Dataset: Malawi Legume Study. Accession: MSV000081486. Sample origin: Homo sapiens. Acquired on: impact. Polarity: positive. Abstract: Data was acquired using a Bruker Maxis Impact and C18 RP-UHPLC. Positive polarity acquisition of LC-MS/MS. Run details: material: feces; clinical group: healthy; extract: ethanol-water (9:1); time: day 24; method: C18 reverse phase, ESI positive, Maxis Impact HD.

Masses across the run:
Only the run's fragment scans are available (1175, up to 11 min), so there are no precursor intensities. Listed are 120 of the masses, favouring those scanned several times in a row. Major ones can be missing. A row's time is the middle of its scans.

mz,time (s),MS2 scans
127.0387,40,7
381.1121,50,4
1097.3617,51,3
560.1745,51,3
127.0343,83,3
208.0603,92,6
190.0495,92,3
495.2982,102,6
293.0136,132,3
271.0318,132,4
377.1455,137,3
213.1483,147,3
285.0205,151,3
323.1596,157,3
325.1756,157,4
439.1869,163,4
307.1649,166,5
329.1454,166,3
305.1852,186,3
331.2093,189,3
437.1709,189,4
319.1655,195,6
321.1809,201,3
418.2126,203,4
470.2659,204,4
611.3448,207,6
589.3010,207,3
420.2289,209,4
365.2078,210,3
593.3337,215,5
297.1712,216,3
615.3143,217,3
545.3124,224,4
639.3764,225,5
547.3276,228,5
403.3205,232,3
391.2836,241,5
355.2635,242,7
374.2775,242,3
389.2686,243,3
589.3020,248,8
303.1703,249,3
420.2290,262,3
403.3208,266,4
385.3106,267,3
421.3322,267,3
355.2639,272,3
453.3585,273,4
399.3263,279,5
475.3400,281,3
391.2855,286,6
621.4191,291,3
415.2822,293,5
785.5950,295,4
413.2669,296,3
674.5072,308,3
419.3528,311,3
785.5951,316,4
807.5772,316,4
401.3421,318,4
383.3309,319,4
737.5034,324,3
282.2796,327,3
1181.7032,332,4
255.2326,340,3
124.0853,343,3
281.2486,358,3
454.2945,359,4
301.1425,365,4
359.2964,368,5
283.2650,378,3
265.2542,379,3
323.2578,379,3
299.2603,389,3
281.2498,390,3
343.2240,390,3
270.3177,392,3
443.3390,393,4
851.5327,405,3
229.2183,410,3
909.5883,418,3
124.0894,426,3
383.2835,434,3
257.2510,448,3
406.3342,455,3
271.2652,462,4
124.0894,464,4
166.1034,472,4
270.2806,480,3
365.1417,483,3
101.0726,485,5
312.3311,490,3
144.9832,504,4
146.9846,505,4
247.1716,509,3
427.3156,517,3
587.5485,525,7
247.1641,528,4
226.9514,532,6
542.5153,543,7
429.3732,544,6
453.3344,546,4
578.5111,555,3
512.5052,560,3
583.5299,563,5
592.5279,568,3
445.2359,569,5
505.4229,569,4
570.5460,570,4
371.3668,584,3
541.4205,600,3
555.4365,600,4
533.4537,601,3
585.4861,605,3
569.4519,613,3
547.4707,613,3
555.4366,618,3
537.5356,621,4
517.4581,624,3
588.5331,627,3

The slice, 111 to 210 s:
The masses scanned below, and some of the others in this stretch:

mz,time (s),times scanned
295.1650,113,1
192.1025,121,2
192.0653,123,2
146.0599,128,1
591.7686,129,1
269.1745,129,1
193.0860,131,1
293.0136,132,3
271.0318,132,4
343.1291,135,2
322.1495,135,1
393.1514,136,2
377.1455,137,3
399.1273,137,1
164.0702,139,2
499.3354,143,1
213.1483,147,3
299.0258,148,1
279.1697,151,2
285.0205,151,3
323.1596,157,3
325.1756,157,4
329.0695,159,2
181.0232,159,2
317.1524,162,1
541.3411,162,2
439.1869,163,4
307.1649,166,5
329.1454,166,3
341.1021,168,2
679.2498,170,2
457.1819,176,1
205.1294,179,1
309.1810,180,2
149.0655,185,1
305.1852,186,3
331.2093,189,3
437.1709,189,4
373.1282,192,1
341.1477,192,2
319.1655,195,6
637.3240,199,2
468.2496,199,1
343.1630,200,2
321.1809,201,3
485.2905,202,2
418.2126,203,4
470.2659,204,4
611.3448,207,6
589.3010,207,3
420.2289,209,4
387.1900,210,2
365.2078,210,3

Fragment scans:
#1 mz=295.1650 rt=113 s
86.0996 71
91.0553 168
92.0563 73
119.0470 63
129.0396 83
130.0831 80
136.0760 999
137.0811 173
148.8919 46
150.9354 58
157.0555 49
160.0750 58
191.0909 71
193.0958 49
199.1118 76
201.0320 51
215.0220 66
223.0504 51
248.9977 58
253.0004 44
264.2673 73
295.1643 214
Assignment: [M+H]+ of C15H22N2O4; a weak lead is H-Tyr-Leu-OH, CC(C)CC(NC(=O)C(N)Cc1ccc(O)cc1)C(=O)O or something close to it. (p = 0.65). Likely class: Carboxylic acids and derivatives.
Annotated peaks:
- 295.1643 = C15H23N2O4+ (precursor)
- 199.1118 = C14H15O+
- 193.0958 = C10H13N2O2+
- 160.0750 = C10H10NO+
- 136.0760 = C8H10NO+
- 91.0553 = C7H7+
Chance of each structure for C15H22N2O4 [M+H]+:
- H-Tyr-Leu-OH, CC(C)CC(NC(=O)C(N)Cc1ccc(O)cc1)C(=O)O: 0.20
- H-Tyr-Ile-OH, CCC(C)C(NC(=O)C(N)Cc1ccc(O)cc1)C(=O)O: 0.04
- CCCCC(NC(=O)C(N)Cc1ccc(O)cc1)C(=O)O: 0.03
- other: 0.73

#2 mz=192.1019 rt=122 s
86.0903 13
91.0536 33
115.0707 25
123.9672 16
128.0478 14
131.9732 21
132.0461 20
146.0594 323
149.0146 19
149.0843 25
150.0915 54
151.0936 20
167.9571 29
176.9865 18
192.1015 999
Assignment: The ion is C11H14NO2+. This scan alone may not settle the call. (p = 0.93).
Annotated peaks:
- 192.1015 = C11H14NO2+ (precursor)
- 150.0915 = C9H12NO+ (C2H2O lost)
- 146.0594 = C9H8NO+ (C2H6O lost)
- 91.0536 = C7H7+

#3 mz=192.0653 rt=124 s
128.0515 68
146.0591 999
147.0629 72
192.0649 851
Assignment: Likely formula C10H9NO3 ([M+H]+, ion C10H10NO3+). This scan alone may not settle the call. (p = 0.81).
Annotated peaks:
- 192.0649 = C10H10NO3+ (precursor)
- 146.0591 = C9H8NO+ (CH2O2 lost)
Chance of each structure for C10H9NO3 [M+H]+:
- 5-hydroxyindole-3-acetic acid, O=C(O)Cc1c[nH]c2ccc(O)cc12: 0.27
- other: 0.73

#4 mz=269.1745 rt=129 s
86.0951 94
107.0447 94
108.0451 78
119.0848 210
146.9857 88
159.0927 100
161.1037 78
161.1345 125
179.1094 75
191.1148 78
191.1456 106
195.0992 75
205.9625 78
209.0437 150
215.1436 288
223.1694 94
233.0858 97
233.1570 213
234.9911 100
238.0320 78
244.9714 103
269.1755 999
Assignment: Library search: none. Formula: undetermined. Losses from the precursor: CH2O2 to 223.1694, 3 H2O to 215.1436.

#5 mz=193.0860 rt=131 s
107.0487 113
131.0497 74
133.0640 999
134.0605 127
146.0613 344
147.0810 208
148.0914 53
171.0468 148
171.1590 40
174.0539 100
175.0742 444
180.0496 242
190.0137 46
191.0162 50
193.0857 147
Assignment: Likely formula C11H12O3 ([M+H]+, ion C11H13O3+). (p = 0.83).
Annotated peaks:
- 193.0857 = C11H13O3+ (precursor)
- 175.0742 = C11H11O2+ (H2O lost)
- 147.0810 = C10H11O+ (CH2O2 lost)
- 133.0640 = C9H9O+ (C2H4O2 lost)
- 131.0497 = C9H7O+ (C2H6O2 lost)
- 107.0487 = C7H7O+ (C4H6O2 lost)

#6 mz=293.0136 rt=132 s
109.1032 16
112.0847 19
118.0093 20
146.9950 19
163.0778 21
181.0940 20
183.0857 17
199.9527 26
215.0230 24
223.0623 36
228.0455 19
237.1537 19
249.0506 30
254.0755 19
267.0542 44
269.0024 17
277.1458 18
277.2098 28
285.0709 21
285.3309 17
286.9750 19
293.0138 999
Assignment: Best ion formula, uncertain: C9H10N4NaO2S2+. This scan alone may not settle the call.

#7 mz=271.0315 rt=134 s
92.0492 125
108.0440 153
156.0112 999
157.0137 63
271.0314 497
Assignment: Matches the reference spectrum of sulfamethizole. Formula C9H10N4O2S2, ion [M+H]+, structure Cc1nnc(NS(=O)(=O)c2ccc(N)cc2)s1. Belongs to Benzenoids / Benzene and substituted derivatives.
Annotated peaks:
- 271.0314 = C9H11N4O2S2+ (precursor)
- 156.0112 = C6H6NO2S+
- 108.0440 = C6H6NO+
- 92.0492 = C6H6N+

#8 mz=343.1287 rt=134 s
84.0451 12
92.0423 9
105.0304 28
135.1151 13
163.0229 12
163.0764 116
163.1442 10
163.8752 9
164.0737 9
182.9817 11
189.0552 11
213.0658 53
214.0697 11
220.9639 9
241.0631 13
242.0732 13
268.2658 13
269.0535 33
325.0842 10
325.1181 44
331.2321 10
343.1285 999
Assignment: Best ion formula, uncertain: C18H19N2O5+. (p = 0.61).
Annotated peaks:
- 343.1285 = C18H19N2O5+ (precursor)
- 325.1181 = C18H17N2O4+ (H2O lost)
- 213.0658 = C12H9N2O2+
- 189.0552 = C11H9O3+
- 163.0764 = C10H11O2+
- 105.0304 = C2H5N2O3+
- 84.0451 = C4H6NO+

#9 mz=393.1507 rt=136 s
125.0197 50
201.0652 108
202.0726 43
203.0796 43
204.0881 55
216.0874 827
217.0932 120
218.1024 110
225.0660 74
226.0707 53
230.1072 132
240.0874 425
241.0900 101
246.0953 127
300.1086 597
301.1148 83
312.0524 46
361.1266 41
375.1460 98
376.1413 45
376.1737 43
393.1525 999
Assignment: [M+H]+ of C16H20N6O6; best candidate, uncertain: COC(=O)NC(C(=O)OC)C(O)Cc1c(C)nc2n(C)c3nc[nH]c3c(=O)n12. (p = 0.62).
Annotated peaks:
- 393.1525 = C16H21N6O6+ (precursor)
- 361.1266 = C15H17N6O5+ (CH4O lost)
- 300.1086 = C14H14N5O3+ (C2H7NO3 lost)
- 225.0660 = C13H9N2O2+
- 201.0652 = C11H9N2O2+
Chance of each structure for C16H20N6O6 [M+H]+:
- COC(=O)NC(C(=O)OC)C(O)Cc1c(C)nc2n(C)c3nc[nH]c3c(=O)n12: 0.62
- COC(=O)NC(CC(O)c1c(C)nc2n(C)c3nc[nH]c3c(=O)n12)C(=O)OC (in silico): 0.03
- other: 0.35

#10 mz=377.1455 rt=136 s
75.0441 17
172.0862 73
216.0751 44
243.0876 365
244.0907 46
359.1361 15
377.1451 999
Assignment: C17H20N4O6, [M+H]+: Riboflavin or an isomer (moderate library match). Cc1cc2nc3c(=O)[nH]c(=O)nc-3n(CC(O)C(O)C(O)CO)c2cc1C. (Organoheterocyclic compounds / Pteridines and derivatives).
Annotated peaks:
- 377.1451 = C17H21N4O6+ (precursor)
- 359.1361 = C17H19N4O5+ (H2O lost)
- 172.0862 = C10H10N3+
- 75.0441 = C3H7O2+

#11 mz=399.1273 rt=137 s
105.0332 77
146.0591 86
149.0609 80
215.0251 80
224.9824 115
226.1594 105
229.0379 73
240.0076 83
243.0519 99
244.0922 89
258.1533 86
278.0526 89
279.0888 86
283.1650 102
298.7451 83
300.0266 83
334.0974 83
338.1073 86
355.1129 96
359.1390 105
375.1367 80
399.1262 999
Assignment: Elutes with scan 10, and together they fit one molecule, C17H20N4O6, as [M+H]+ there and [M+Na]+ here. That would make the ion C17H20N4NaO6+.
Annotated peaks:
- 399.1262 = C17H20N4NaO6+ (precursor)
- 279.0888 = C15H11N4O2+
- 278.0526 = C13H9N3NaO3+
- 226.1594 = C16H20N+
- 149.0609 = C9H9O2+
- 105.0332 = C7H5O+

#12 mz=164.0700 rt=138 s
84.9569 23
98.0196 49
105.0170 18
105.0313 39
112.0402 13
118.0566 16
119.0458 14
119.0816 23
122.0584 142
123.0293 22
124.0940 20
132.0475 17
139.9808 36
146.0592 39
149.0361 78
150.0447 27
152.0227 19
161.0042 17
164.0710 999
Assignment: Best ion formula, uncertain: C9H10NO2+.

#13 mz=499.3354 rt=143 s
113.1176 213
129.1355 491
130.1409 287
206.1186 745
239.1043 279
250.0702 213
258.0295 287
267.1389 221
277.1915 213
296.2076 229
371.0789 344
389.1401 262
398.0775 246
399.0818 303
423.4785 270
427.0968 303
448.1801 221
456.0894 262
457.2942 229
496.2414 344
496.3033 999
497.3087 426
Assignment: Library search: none. Formula: undetermined.

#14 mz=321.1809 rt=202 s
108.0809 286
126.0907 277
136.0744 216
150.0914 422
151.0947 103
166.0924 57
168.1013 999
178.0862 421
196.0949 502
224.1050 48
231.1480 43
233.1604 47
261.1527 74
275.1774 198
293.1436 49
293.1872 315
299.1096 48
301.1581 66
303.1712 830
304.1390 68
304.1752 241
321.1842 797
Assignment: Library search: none. Formula: undetermined. Losses from the precursor: H2O to 303.1712, CO to 293.1872. Small ions: 108.0809 C7H10N+.

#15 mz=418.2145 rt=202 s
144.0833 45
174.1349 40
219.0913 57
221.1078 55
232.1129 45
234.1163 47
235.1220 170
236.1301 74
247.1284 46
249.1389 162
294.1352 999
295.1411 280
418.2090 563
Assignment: Best ion formula, uncertain: C25H28N3O3+. This scan alone may not settle the call. (p = 0.74).
Annotated peaks:
- 418.2090 = C25H28N3O3+ (precursor)
- 249.1389 = C17H17N2+
- 235.1220 = C16H15N2+
- 232.1129 = C17H14N+
- 221.1078 = C15H13N2+
- 219.0913 = C15H11N2+

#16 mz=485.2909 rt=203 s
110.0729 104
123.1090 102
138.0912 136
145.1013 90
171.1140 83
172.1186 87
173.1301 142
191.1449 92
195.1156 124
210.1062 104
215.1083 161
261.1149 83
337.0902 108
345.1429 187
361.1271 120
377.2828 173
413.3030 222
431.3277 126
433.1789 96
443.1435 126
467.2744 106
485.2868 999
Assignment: Best ion formula, uncertain: C29H41O6+.

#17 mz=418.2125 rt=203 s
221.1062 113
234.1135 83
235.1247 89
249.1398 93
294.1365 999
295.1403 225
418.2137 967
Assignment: Likely formula C25H27N3O3 ([M+H]+, ion C25H28N3O3+). This scan alone may not settle the call. (p = 0.71).
Annotated peaks:
- 418.2137 = C25H28N3O3+ (precursor)
- 249.1398 = C17H17N2+
- 235.1247 = C16H15N2+
- 234.1135 = C13H16NO3+
- 221.1062 = C15H13N2+

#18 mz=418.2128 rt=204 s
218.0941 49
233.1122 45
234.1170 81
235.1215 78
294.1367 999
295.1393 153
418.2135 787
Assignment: Best ion formula, uncertain: C25H28N3O3+. This scan alone may not settle the call. (p = 0.84).
Annotated peaks:
- 418.2135 = C25H28N3O3+ (precursor)
- 235.1215 = C16H15N2+

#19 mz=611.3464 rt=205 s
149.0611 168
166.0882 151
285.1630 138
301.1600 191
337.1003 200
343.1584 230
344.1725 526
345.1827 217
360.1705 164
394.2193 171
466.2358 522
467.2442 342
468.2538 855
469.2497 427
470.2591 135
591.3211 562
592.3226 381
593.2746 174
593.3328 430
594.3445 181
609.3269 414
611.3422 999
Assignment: Likely formula C33H46N4O7 ([M+H]+, ion C33H47N4O7+). (p = 0.88). Likely class: Tetrapyrroles and derivatives. This scan alone may not settle the call.
Annotated peaks:
- 611.3422 = C33H47N4O7+ (precursor)
- 593.3328 = C33H45N4O6+ (H2O lost)
- 469.2497 = C30H33N2O3+
- 468.2538 = C31H34NO3+
- 467.2442 = C28H35O6+
- 360.1705 = C22H22N3O2+
- 344.1725 = C16H26NO7+
- 301.1600 = C22H21O+
- 285.1630 = C22H21+
Chance of each structure for C33H46N4O7 [M+H]+:
- CCC1C(C=C2NC(Cc3[nH]c(CC4NC(=O)C(C(C)O)=C4C)c(C)c3CCC(=O)O)=C(CCC(=O)O)C2C)NC(=O)C1C: 0.06
- CC=C1C(O)NC(Cc2[nH]c(C=c3[nH]c(=C(O)C4NC(=O)C(C)C4CC)c(C)c3CCC(=O)O)c(CCC(=O)O)c2C)C1C: 0.04
- other: 0.90

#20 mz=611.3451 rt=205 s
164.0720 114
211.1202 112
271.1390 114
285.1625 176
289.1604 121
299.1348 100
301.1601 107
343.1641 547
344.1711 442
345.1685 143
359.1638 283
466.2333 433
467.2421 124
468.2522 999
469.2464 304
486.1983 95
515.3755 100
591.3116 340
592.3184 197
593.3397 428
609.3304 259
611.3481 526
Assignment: Likely formula C33H46N4O7 ([M+H]+, ion C33H47N4O7+). (p = 0.88). Likely class: Tetrapyrroles and derivatives. This scan alone may not settle the call.
Annotated peaks:
- 611.3481 = C33H47N4O7+ (precursor)
- 467.2421 = C28H35O6+
- 466.2333 = C26H32N3O5+
- 359.1638 = C24H23O3+
- 344.1711 = C16H26NO7+
- 301.1601 = C22H21O+
- 299.1348 = C12H19N4O5+
- 289.1604 = C21H21O+
- 285.1625 = C22H21+
- 271.1390 = C11H19N4O4+
- 164.0720 = C9H10NO2+
Chance of each structure for C33H46N4O7 [M+H]+:
- CCC1C(C=C2NC(Cc3[nH]c(CC4NC(=O)C(C(C)O)=C4C)c(C)c3CCC(=O)O)=C(CCC(=O)O)C2C)NC(=O)C1C: 0.06
- CC=C1C(O)NC(Cc2[nH]c(C=c3[nH]c(=C(O)C4NC(=O)C(C)C4CC)c(C)c3CCC(=O)O)c(CCC(=O)O)c2C)C1C: 0.04
- other: 0.90

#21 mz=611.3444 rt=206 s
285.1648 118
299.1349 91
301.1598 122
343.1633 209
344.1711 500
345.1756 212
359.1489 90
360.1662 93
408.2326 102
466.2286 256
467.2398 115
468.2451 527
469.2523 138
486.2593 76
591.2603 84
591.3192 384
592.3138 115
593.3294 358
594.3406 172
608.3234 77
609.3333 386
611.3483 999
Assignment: Likely formula C33H46N4O7 ([M+H]+, ion C33H47N4O7+). (p = 0.89). Likely class: Tetrapyrroles and derivatives.
Annotated peaks:
- 611.3483 = C33H47N4O7+ (precursor)
- 593.3294 = C33H45N4O6+ (H2O lost)
- 486.2593 = C26H36N3O6+
- 469.2523 = C30H33N2O3+
- 467.2398 = C28H35O6+
- 359.1489 = C20H23O6+
- 344.1711 = C16H26NO7+
- 301.1598 = C22H21O+
- 299.1349 = C12H19N4O5+
Chance of each structure for C33H46N4O7 [M+H]+:
- CCC1C(C=C2NC(Cc3[nH]c(CC4NC(=O)C(C(C)O)=C4C)c(C)c3CCC(=O)O)=C(CCC(=O)O)C2C)NC(=O)C1C: 0.07
- CC=C1C(O)NC(Cc2[nH]c(C=c3[nH]c(=C(O)C4NC(=O)C(C)C4CC)c(C)c3CCC(=O)O)c(CCC(=O)O)c2C)C1C: 0.05
- other: 0.88

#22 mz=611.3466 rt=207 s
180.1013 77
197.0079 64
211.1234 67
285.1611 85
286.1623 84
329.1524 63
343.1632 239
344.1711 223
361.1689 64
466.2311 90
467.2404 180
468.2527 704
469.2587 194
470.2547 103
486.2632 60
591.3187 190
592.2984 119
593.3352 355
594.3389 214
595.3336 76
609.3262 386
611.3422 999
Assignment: Likely formula C33H46N4O7 ([M+H]+, ion C33H47N4O7+). (p = 0.88). Likely class: Tetrapyrroles and derivatives. This scan alone may not settle the call.
Annotated peaks:
- 611.3422 = C33H47N4O7+ (precursor)
- 593.3352 = C33H45N4O6+ (H2O lost)
- 467.2404 = C28H35O6+
- 466.2311 = C26H32N3O5+
- 361.1689 = C21H21N4O2+
- 344.1711 = C16H26NO7+
- 286.1623 = C9H24N3O7+
- 285.1611 = C17H21N2O2+
- 211.1234 = C14H15N2+
- 197.0079 = C8H5O6+
- 180.1013 = C10H14NO2+
Chance of each structure for C33H46N4O7 [M+H]+:
- CCC1C(C=C2NC(Cc3[nH]c(CC4NC(=O)C(C(C)O)=C4C)c(C)c3CCC(=O)O)=C(CCC(=O)O)C2C)NC(=O)C1C: 0.06
- CC=C1C(O)NC(Cc2[nH]c(C=c3[nH]c(=C(O)C4NC(=O)C(C)C4CC)c(C)c3CCC(=O)O)c(CCC(=O)O)c2C)C1C: 0.04
- other: 0.90

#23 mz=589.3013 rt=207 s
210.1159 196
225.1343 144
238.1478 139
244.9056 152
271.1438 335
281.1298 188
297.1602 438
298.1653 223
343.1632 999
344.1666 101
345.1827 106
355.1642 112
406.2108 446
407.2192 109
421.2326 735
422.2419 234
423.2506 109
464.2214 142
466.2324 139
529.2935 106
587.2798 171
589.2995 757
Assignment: Likely formula C33H40N4O6 ([M+H]+, ion C33H41N4O6+). This scan alone may not settle the call. (p = 0.72).
Annotated peaks:
- 589.2995 = C33H41N4O6+ (precursor)
- 466.2324 = C26H32N3O5+
- 422.2419 = C25H32N3O3+
- 421.2326 = C22H33N2O6+
- 406.2108 = C24H28N3O3+
- 298.1653 = C15H24NO5+
- 297.1602 = C18H21N2O2+
- 281.1298 = C17H17N2O2+
- 271.1438 = C16H19N2O2+
Chance of each structure for C33H40N4O6 [M+H]+:
- C=CC1=C(C)C(CC2=NC(=Cc3[nH]c(CC4NC(=O)C(C)=C4CC)c(C)c3CCC(=O)O)C(CCC(=O)O)=C2C)NC1=O: 0.45
- other: 0.55

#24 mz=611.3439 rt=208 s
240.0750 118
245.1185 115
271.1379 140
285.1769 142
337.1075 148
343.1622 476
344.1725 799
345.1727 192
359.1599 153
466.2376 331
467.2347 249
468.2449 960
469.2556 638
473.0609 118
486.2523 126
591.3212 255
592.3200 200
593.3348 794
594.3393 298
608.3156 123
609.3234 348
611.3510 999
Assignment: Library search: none. Formula: undetermined. Losses from the precursor: H2O to 593.3348.

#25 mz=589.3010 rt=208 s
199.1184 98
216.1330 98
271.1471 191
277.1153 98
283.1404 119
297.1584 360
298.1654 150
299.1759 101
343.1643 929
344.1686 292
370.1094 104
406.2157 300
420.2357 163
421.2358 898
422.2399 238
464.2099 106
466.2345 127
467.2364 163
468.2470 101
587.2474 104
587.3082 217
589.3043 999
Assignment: Best ion formula, uncertain: C33H41N4O6+. (p = 0.68). Likely class: Tetrapyrroles and derivatives.
Annotated peaks:
- 589.3043 = C33H41N4O6+ (precursor)
- 468.2470 = C26H34N3O5+
- 467.2364 = C30H31N2O3+
- 370.1094 = C23H16NO4+
- 343.1643 = C19H23N2O4+
- 299.1759 = C18H23N2O2+
- 298.1654 = C15H24NO5+
- 297.1584 = C18H21N2O2+
- 283.1404 = C12H19N4O4+
- 277.1153 = C9H17N4O6+
- 271.1471 = C21H19+
- 216.1330 = C9H18N3O3+
- 199.1184 = C8H15N4O2+
Chance of each structure for C33H40N4O6 [M+H]+:
- C=CC1=C(C)C(CC2=NC(=Cc3[nH]c(CC4NC(=O)C(C)=C4CC)c(C)c3CCC(=O)O)C(CCC(=O)O)=C2C)NC1=O: 0.43
- C=CC1=C(C)C(=O)NC1CC1=NC(=Cc2[nH]c(CC3NC(=O)C(CC)=C3C)c(C)c2CCC(=O)O)C(CCC(=O)O)=C1C: 0.03
- other: 0.54

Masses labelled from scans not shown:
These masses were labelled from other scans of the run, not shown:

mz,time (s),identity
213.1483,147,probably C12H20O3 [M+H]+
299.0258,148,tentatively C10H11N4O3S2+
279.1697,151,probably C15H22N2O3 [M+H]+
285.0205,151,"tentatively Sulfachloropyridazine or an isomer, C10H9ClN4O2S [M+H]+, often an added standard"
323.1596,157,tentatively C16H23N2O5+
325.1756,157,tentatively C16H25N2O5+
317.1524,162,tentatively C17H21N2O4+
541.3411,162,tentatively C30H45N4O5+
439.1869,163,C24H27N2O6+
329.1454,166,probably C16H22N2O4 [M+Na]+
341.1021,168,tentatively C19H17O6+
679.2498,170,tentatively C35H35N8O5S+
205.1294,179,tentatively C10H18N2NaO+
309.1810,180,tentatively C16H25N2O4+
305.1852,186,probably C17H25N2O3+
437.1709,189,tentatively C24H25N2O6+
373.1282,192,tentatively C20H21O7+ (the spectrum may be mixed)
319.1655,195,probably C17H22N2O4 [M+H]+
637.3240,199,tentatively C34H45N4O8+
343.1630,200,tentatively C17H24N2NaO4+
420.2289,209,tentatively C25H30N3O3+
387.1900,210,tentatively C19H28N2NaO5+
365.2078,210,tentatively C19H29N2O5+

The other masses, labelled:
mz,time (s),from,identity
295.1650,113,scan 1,"tentatively H-Tyr-Leu-OH or an isomer, C15H22N2O4 [M+H]+"
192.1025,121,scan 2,probably C11H14NO2+
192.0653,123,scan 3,probably C10H9NO3 [M+H]+
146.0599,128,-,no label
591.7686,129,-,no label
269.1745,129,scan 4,no label
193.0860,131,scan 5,probably C11H12O3 [M+H]+
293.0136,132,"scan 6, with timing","probably [M+Na]+ of the molecule that gives 271.0318 (putatively sulfamethizole), often an added standard"
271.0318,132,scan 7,"putatively sulfamethizole, C9H10N4O2S2 [M+H]+, often an added standard"
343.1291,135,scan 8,tentatively C18H19N2O5+
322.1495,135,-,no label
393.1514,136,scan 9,"tentatively COC(=O)NC(C(=O)OC)C(O)Cc1c(C)nc2n(C)c3nc[nH]c3c(=O)n12, C16H20N6O6 [M+H]+"
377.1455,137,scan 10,"tentatively Riboflavin or an isomer, C17H20N4O6 [M+H]+"
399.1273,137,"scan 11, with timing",probably [M+Na]+ of the molecule that gives 377.1455 (tentatively Riboflavin or an isomer)
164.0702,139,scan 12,tentatively C9H10NO2+
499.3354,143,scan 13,no label
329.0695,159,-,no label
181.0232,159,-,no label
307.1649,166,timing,probably [M+H]+ of the molecule that gives 329.1454 (C16H22N2O4)
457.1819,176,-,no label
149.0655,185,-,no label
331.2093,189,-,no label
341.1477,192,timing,probably [M+Na]+ of the molecule that gives 319.1655 (C17H22N2O4)
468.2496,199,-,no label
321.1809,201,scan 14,no label
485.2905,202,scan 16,tentatively C29H41O6+
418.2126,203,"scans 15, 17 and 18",probably C25H27N3O3 [M+H]+
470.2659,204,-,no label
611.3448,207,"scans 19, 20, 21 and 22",probably C33H46N4O7 [M+H]+
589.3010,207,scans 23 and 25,probably C33H40N4O6 [M+H]+

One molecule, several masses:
- At 132 s, 2 masses probably come from one molecule, putatively sulfamethizole (C9H10N4O2S2), often an added standard: 271.0318 [M+H]+ and 293.0136 [M+Na]+.
- At 137 s, 2 masses probably come from one molecule, tentatively Riboflavin or an isomer (C17H20N4O6): 377.1455 [M+H]+ and 399.1273 [M+Na]+.
- At 166 s, 2 masses probably come from one molecule, C16H22N2O4: 329.1454 [M+Na]+ and 307.1649 [M+H]+.
- At 195 s, 2 masses probably come from one molecule, C17H22N2O4: 319.1655 [M+H]+ and 341.1477 [M+Na]+.